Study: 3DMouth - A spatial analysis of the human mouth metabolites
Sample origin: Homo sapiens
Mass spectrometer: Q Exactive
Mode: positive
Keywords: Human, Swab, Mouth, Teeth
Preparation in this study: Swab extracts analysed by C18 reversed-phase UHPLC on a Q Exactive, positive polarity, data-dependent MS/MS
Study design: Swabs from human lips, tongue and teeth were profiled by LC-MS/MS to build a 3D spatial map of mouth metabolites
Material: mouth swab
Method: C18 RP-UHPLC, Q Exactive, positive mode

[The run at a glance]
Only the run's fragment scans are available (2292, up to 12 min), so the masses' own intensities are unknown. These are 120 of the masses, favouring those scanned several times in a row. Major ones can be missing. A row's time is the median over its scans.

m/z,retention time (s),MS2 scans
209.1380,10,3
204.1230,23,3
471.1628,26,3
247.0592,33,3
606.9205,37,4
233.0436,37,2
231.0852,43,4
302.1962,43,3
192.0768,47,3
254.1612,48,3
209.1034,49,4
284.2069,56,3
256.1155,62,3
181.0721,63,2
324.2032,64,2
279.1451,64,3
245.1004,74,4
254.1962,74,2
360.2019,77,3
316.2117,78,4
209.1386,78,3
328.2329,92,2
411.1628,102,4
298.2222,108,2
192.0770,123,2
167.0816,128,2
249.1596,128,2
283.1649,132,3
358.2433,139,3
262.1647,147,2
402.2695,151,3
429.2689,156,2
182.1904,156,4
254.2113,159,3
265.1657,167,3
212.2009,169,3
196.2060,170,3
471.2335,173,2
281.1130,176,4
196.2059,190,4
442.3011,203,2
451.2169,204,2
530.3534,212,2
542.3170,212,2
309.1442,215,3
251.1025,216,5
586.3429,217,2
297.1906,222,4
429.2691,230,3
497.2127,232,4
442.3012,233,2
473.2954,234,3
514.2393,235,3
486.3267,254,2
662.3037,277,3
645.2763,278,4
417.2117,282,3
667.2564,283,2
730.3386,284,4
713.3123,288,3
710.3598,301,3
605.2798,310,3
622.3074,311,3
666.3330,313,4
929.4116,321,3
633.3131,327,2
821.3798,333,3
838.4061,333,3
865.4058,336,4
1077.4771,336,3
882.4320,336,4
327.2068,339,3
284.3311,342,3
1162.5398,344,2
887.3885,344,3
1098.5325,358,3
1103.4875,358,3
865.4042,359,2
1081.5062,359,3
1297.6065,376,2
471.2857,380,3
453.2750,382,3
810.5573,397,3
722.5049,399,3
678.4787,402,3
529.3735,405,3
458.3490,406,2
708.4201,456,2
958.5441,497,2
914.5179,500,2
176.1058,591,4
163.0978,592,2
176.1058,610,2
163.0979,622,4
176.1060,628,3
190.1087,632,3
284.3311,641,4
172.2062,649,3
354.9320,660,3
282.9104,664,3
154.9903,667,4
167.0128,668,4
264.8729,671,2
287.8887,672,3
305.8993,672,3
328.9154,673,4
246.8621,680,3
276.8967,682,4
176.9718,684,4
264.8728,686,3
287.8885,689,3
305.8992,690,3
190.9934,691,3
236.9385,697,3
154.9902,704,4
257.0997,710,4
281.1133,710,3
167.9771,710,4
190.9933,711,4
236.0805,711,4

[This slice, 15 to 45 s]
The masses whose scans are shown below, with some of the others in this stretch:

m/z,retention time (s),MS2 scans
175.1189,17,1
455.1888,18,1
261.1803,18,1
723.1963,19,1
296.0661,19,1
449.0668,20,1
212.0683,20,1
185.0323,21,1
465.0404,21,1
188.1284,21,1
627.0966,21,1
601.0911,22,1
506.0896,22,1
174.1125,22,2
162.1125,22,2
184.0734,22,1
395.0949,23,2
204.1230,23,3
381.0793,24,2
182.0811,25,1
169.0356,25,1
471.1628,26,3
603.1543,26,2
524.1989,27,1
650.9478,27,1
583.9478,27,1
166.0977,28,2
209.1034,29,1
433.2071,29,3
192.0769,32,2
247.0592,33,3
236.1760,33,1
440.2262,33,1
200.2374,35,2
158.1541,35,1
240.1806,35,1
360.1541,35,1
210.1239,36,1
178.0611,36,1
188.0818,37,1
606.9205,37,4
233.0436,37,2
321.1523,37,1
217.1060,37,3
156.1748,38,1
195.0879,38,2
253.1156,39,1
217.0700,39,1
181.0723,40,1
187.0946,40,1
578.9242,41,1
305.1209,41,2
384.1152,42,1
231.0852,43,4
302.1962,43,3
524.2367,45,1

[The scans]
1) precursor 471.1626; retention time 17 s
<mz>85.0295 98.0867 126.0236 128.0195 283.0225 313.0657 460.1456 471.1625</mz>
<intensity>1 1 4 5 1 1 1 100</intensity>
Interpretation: Tentative composition C20H32KO10+. This ion alone may not settle the call.

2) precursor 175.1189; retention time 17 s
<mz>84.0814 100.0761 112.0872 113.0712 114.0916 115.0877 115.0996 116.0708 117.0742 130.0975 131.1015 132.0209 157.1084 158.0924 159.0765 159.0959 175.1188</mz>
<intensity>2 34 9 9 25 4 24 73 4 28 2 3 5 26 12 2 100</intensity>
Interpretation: Composition C6H15N4O2+; not identified further.

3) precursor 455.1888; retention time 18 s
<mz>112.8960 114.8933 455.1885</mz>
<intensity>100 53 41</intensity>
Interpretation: Tentative composition C20H32NaO10+. This ion alone may not settle the call. Some main peaks are unassigned, so the spectrum may be mixed.

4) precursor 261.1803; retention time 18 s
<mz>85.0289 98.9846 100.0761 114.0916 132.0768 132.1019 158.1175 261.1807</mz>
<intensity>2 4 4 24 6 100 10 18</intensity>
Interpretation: Tentative composition C12H25N2O4+.

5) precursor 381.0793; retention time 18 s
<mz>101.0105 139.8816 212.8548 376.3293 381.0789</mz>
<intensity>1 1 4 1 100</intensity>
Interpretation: Likely inorganic or metal-containing ion. This scan alone may not settle the call.

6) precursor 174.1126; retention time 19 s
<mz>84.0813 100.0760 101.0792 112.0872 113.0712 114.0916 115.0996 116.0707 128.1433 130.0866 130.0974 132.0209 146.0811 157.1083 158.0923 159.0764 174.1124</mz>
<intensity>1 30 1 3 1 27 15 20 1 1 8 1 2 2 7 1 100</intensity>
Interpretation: Neutral losses: C2H4O2 to 114.0916. C8H16NO3+; most likely C8H15NO3 as [M+H]+. No structure assigned.
Possible structures for C8H15NO3 [M+H]+ (probability):
CC(=O)CC(C)NC(C)C(=O)O (13%)
none of these (87%)

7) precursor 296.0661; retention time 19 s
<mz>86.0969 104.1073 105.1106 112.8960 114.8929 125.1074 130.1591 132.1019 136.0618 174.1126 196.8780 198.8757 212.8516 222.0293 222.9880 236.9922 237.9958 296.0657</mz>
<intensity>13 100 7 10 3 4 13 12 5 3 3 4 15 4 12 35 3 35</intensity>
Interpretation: Neutral losses: C3H9N to 236.9922. Likely Glycero-3-phosphocholine, C[N+](C)(C)CCOP(=O)([O-])OCC(O)CO (C8H20NO6P, [M+K]+). Likely class: Glycerophospholipids.
Possible structures for C8H20NO6P [M+K]+ (probability):
Glycero-3-phosphocholine, C[N+](C)(C)CCOP(=O)([O-])OCC(O)CO (73%)
none of these (27%)

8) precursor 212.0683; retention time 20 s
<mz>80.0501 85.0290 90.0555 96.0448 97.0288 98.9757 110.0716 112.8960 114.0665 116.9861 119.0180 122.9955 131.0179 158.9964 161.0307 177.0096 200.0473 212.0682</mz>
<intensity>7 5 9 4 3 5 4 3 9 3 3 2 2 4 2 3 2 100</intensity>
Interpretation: Comes out with scan 6, and the two masses fit one molecule, C8H15NO3, as [M+H]+ there and [M+K]+ here. That would make the ion C8H15KNO3+.

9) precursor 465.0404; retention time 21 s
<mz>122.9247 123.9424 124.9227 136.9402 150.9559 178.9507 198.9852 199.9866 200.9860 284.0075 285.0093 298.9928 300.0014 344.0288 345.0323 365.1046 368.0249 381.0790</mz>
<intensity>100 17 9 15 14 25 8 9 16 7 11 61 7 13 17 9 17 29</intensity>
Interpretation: Likely inorganic or metal-containing ion.

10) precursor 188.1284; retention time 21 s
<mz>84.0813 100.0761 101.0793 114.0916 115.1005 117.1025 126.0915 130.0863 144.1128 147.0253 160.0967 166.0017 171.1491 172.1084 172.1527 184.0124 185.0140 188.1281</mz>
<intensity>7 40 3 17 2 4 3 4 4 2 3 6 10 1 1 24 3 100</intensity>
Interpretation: Tentative composition C9H18NO3+.

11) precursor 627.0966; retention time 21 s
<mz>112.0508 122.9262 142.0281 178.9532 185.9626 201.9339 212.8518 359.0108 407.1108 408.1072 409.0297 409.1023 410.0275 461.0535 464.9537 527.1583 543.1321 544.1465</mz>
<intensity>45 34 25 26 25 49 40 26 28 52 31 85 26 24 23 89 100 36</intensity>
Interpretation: Formula: undetermined. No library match.

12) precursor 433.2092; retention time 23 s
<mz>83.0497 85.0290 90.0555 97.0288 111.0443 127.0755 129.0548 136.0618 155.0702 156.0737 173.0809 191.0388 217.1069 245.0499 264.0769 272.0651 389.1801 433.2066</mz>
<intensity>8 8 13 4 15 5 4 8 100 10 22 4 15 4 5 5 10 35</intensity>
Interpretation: Tentatively 1,4,7,14,17,20-hexaoxacyclohexacosane-8,13,21,26-tetrone, O=C1CCCCC(=O)OCCOCCOC(=O)CCCCC(=O)OCCOCCO1 (C20H32O10, [M+H]+). Likely class: Carboxylic acids and derivatives.
Possible structures for C20H32O10 [M+H]+ (probability):
1,4,7,14,17,20-hexaoxacyclohexacosane-8,13,21,26-tetrone, O=C1CCCCC(=O)OCCOCCOC(=O)CCCCC(=O)OCCOCCO1 (64%)
none of these (36%)

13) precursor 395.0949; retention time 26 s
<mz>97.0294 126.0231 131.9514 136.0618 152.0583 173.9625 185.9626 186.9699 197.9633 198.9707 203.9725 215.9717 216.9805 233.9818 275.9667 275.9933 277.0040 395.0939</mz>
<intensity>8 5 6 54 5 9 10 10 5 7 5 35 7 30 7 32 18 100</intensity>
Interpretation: By mass alone: 97.0294 C5H5O2+. Formula: undetermined. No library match.

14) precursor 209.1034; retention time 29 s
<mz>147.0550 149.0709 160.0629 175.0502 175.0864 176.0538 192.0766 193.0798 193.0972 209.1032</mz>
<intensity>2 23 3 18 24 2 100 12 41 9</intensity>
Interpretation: Neutral losses: NH3 to 192.0766. C9H13N4O2+; most likely C9H12N4O2 as [M+H]+. No structure assigned.
Possible structures for C9H12N4O2 [M+H]+ (probability):
[3-(carbamoylamino)-4-methylphenyl]urea, Cc1ccc(NC(N)=O)cc1NC(N)=O (41%)
[3-(carbamoylamino)-2-methylphenyl]urea, Cc1c(NC(N)=O)cccc1NC(N)=O (3%)
none of these (56%)

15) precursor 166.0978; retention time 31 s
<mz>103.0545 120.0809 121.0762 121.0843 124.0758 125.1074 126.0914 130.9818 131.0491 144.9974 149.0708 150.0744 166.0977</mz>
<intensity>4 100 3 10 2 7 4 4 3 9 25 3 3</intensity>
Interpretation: Neutral losses: NH3 to 149.0708. C8H12N3O+; most likely C8H11N3O as [M+H]+. No structure assigned.

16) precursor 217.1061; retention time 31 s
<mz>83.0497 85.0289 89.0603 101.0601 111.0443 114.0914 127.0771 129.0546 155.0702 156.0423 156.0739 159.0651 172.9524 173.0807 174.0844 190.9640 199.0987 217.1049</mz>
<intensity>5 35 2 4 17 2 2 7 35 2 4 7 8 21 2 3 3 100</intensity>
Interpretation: By mass alone: 89.0603 C4H9O2+, 85.0289 C4H5O2+. Tentative formulas, best first: C10H17O5+, score 0.77. If right, neutral C10H16O5, [M+H]+. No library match.

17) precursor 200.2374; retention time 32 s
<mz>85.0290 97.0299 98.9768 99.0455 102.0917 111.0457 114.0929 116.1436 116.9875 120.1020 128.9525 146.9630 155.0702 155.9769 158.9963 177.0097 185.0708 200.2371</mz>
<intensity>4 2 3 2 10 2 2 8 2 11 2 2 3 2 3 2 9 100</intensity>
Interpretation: Tentative composition C13H30N+.

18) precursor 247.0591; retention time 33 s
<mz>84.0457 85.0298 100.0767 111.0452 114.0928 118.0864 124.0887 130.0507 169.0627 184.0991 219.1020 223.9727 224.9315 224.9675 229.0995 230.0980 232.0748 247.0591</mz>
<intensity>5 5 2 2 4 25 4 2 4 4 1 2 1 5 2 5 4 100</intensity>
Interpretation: Appears at about the same time as scan 14, and together they fit one molecule, C9H12N4O2, as [M+H]+ there and [M+K]+ here. Going by this scan only: By mass alone: 130.0507 C5H8NO3+, 118.0864 C5H12NO2+, 111.0452 C6H7O2+, 100.0767 C5H10NO+, 84.0457 C4H6NO+. Possible markers: 84.0457 (glutamate or glutamine fragment). Formula: undetermined. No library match.

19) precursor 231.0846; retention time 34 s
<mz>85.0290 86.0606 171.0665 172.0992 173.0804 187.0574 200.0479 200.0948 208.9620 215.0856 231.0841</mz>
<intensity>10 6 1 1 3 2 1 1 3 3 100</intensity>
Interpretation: C9H12N4NaO2+; most likely C9H12N4O2 as [M+Na]+. No structure assigned. This scan alone may not settle the call.

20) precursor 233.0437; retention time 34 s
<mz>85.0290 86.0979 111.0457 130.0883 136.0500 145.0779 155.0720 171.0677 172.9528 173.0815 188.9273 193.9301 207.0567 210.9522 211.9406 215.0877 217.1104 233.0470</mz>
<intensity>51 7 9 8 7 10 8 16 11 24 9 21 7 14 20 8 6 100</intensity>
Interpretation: By mass alone: 85.0290 C4H5O2+. Formula: undetermined. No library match.

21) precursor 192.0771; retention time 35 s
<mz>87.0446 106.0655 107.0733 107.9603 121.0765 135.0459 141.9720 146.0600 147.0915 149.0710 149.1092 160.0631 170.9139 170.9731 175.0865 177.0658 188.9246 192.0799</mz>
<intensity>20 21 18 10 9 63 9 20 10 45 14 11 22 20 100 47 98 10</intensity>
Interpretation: Comes out with scan 14, and together they fit one molecule, C9H12N4O2, as [M+H]+ there and [M+H-NH3]+ here. The ion is then C9H10N3O2+.

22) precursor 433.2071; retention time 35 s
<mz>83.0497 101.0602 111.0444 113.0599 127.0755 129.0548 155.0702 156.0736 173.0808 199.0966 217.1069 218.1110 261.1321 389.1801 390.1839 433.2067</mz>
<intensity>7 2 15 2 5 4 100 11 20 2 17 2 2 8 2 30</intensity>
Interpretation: Tentatively 1,4,7,14,17,20-hexaoxacyclohexacosane-8,13,21,26-tetrone, O=C1CCCCC(=O)OCCOCCOC(=O)CCCCC(=O)OCCOCCO1 (C20H32O10, [M+H]+). Likely class: Carboxylic acids and derivatives.
Possible structures for C20H32O10 [M+H]+ (probability):
1,4,7,14,17,20-hexaoxacyclohexacosane-8,13,21,26-tetrone, O=C1CCCCC(=O)OCCOCCOC(=O)CCCCC(=O)OCCOCCO1 (67%)
none of these (33%)

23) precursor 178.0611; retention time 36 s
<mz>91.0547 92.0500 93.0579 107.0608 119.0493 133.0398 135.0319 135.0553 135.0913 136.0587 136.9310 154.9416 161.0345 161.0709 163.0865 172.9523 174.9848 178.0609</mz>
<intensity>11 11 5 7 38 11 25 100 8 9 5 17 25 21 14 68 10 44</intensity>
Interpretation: Composition C8H8N3O2+; not identified further.

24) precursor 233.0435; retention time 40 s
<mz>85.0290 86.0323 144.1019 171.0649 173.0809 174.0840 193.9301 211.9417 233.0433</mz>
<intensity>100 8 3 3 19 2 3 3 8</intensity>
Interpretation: Composition C8H10KN4O2+; not identified further. This ion alone may not settle the call.

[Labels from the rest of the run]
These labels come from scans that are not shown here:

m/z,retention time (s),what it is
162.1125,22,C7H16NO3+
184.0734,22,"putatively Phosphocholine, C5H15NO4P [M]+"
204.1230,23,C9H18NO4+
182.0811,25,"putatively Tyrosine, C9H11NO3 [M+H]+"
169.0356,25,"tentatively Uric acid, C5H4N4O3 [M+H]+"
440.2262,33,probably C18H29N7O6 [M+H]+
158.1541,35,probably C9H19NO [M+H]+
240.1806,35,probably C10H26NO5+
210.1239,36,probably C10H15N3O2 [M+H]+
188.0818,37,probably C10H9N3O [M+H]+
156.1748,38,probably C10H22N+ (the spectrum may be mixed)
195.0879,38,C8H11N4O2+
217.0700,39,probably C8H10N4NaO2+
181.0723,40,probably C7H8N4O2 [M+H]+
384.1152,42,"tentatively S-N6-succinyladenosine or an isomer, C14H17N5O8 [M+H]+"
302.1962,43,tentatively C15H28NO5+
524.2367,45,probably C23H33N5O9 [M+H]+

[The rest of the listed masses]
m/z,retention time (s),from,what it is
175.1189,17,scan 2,C6H15N4O2+
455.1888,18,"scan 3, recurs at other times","tentatively C20H32NaO10+ (the spectrum may be mixed) (perhaps background, or a peak's tail)"
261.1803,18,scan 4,tentatively C12H25N2O4+
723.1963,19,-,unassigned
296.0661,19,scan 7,"likely Glycero-3-phosphocholine, C8H20NO6P [M+K]+"
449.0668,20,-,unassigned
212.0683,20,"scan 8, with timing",probably [M+K]+ of the molecule that gives 174.1125 (C8H15NO3)
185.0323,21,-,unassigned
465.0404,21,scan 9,probably an inorganic or metal-containing ion
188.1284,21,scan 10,tentatively C9H18NO3+
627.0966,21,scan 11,unassigned
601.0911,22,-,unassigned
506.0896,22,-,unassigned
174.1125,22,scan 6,probably C8H15NO3 [M+H]+
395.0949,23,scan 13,unassigned
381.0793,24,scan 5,probably an inorganic or metal-containing ion
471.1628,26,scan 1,tentatively C20H32KO10+
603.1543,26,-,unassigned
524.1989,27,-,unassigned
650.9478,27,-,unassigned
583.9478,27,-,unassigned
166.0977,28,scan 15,probably C8H11N3O [M+H]+
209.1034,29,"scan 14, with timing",probably [M+NH4]+ of the molecule that gives 192.0769 (C9H9N3O2)
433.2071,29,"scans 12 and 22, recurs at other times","tentatively 1,4,7,14,17,20-hexaoxacyclohexacosane-8,13,21,26-tetrone, C20H32O10 [M+H]+, usually a lab contaminant (perhaps background, or a peak's tail)"
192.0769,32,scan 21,probably C9H9N3O2 [M+H]+ (the spectrum may be mixed)
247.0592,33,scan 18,unassigned
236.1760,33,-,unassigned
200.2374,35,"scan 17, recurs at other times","tentatively C13H30N+ (perhaps background, or a peak's tail)"
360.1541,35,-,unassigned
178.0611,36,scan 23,C8H8N3O2+
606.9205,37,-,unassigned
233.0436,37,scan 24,probably C8H10KN4O2+
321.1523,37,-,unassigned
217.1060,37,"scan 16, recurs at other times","unassigned (perhaps background, or a peak's tail)"
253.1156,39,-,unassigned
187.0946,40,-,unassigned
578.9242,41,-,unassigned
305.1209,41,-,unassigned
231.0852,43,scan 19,probably C9H12N4O2 [M+Na]+

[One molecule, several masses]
- At 22 s, 2 masses probably come from one molecule, C8H15NO3: 174.1125 [M+H]+ and 212.0683 [M+K]+.
- At 32 s, 2 masses probably come from one molecule, C9H9N3O2: 192.0769 [M+H]+ and 209.1034 [M+NH4]+.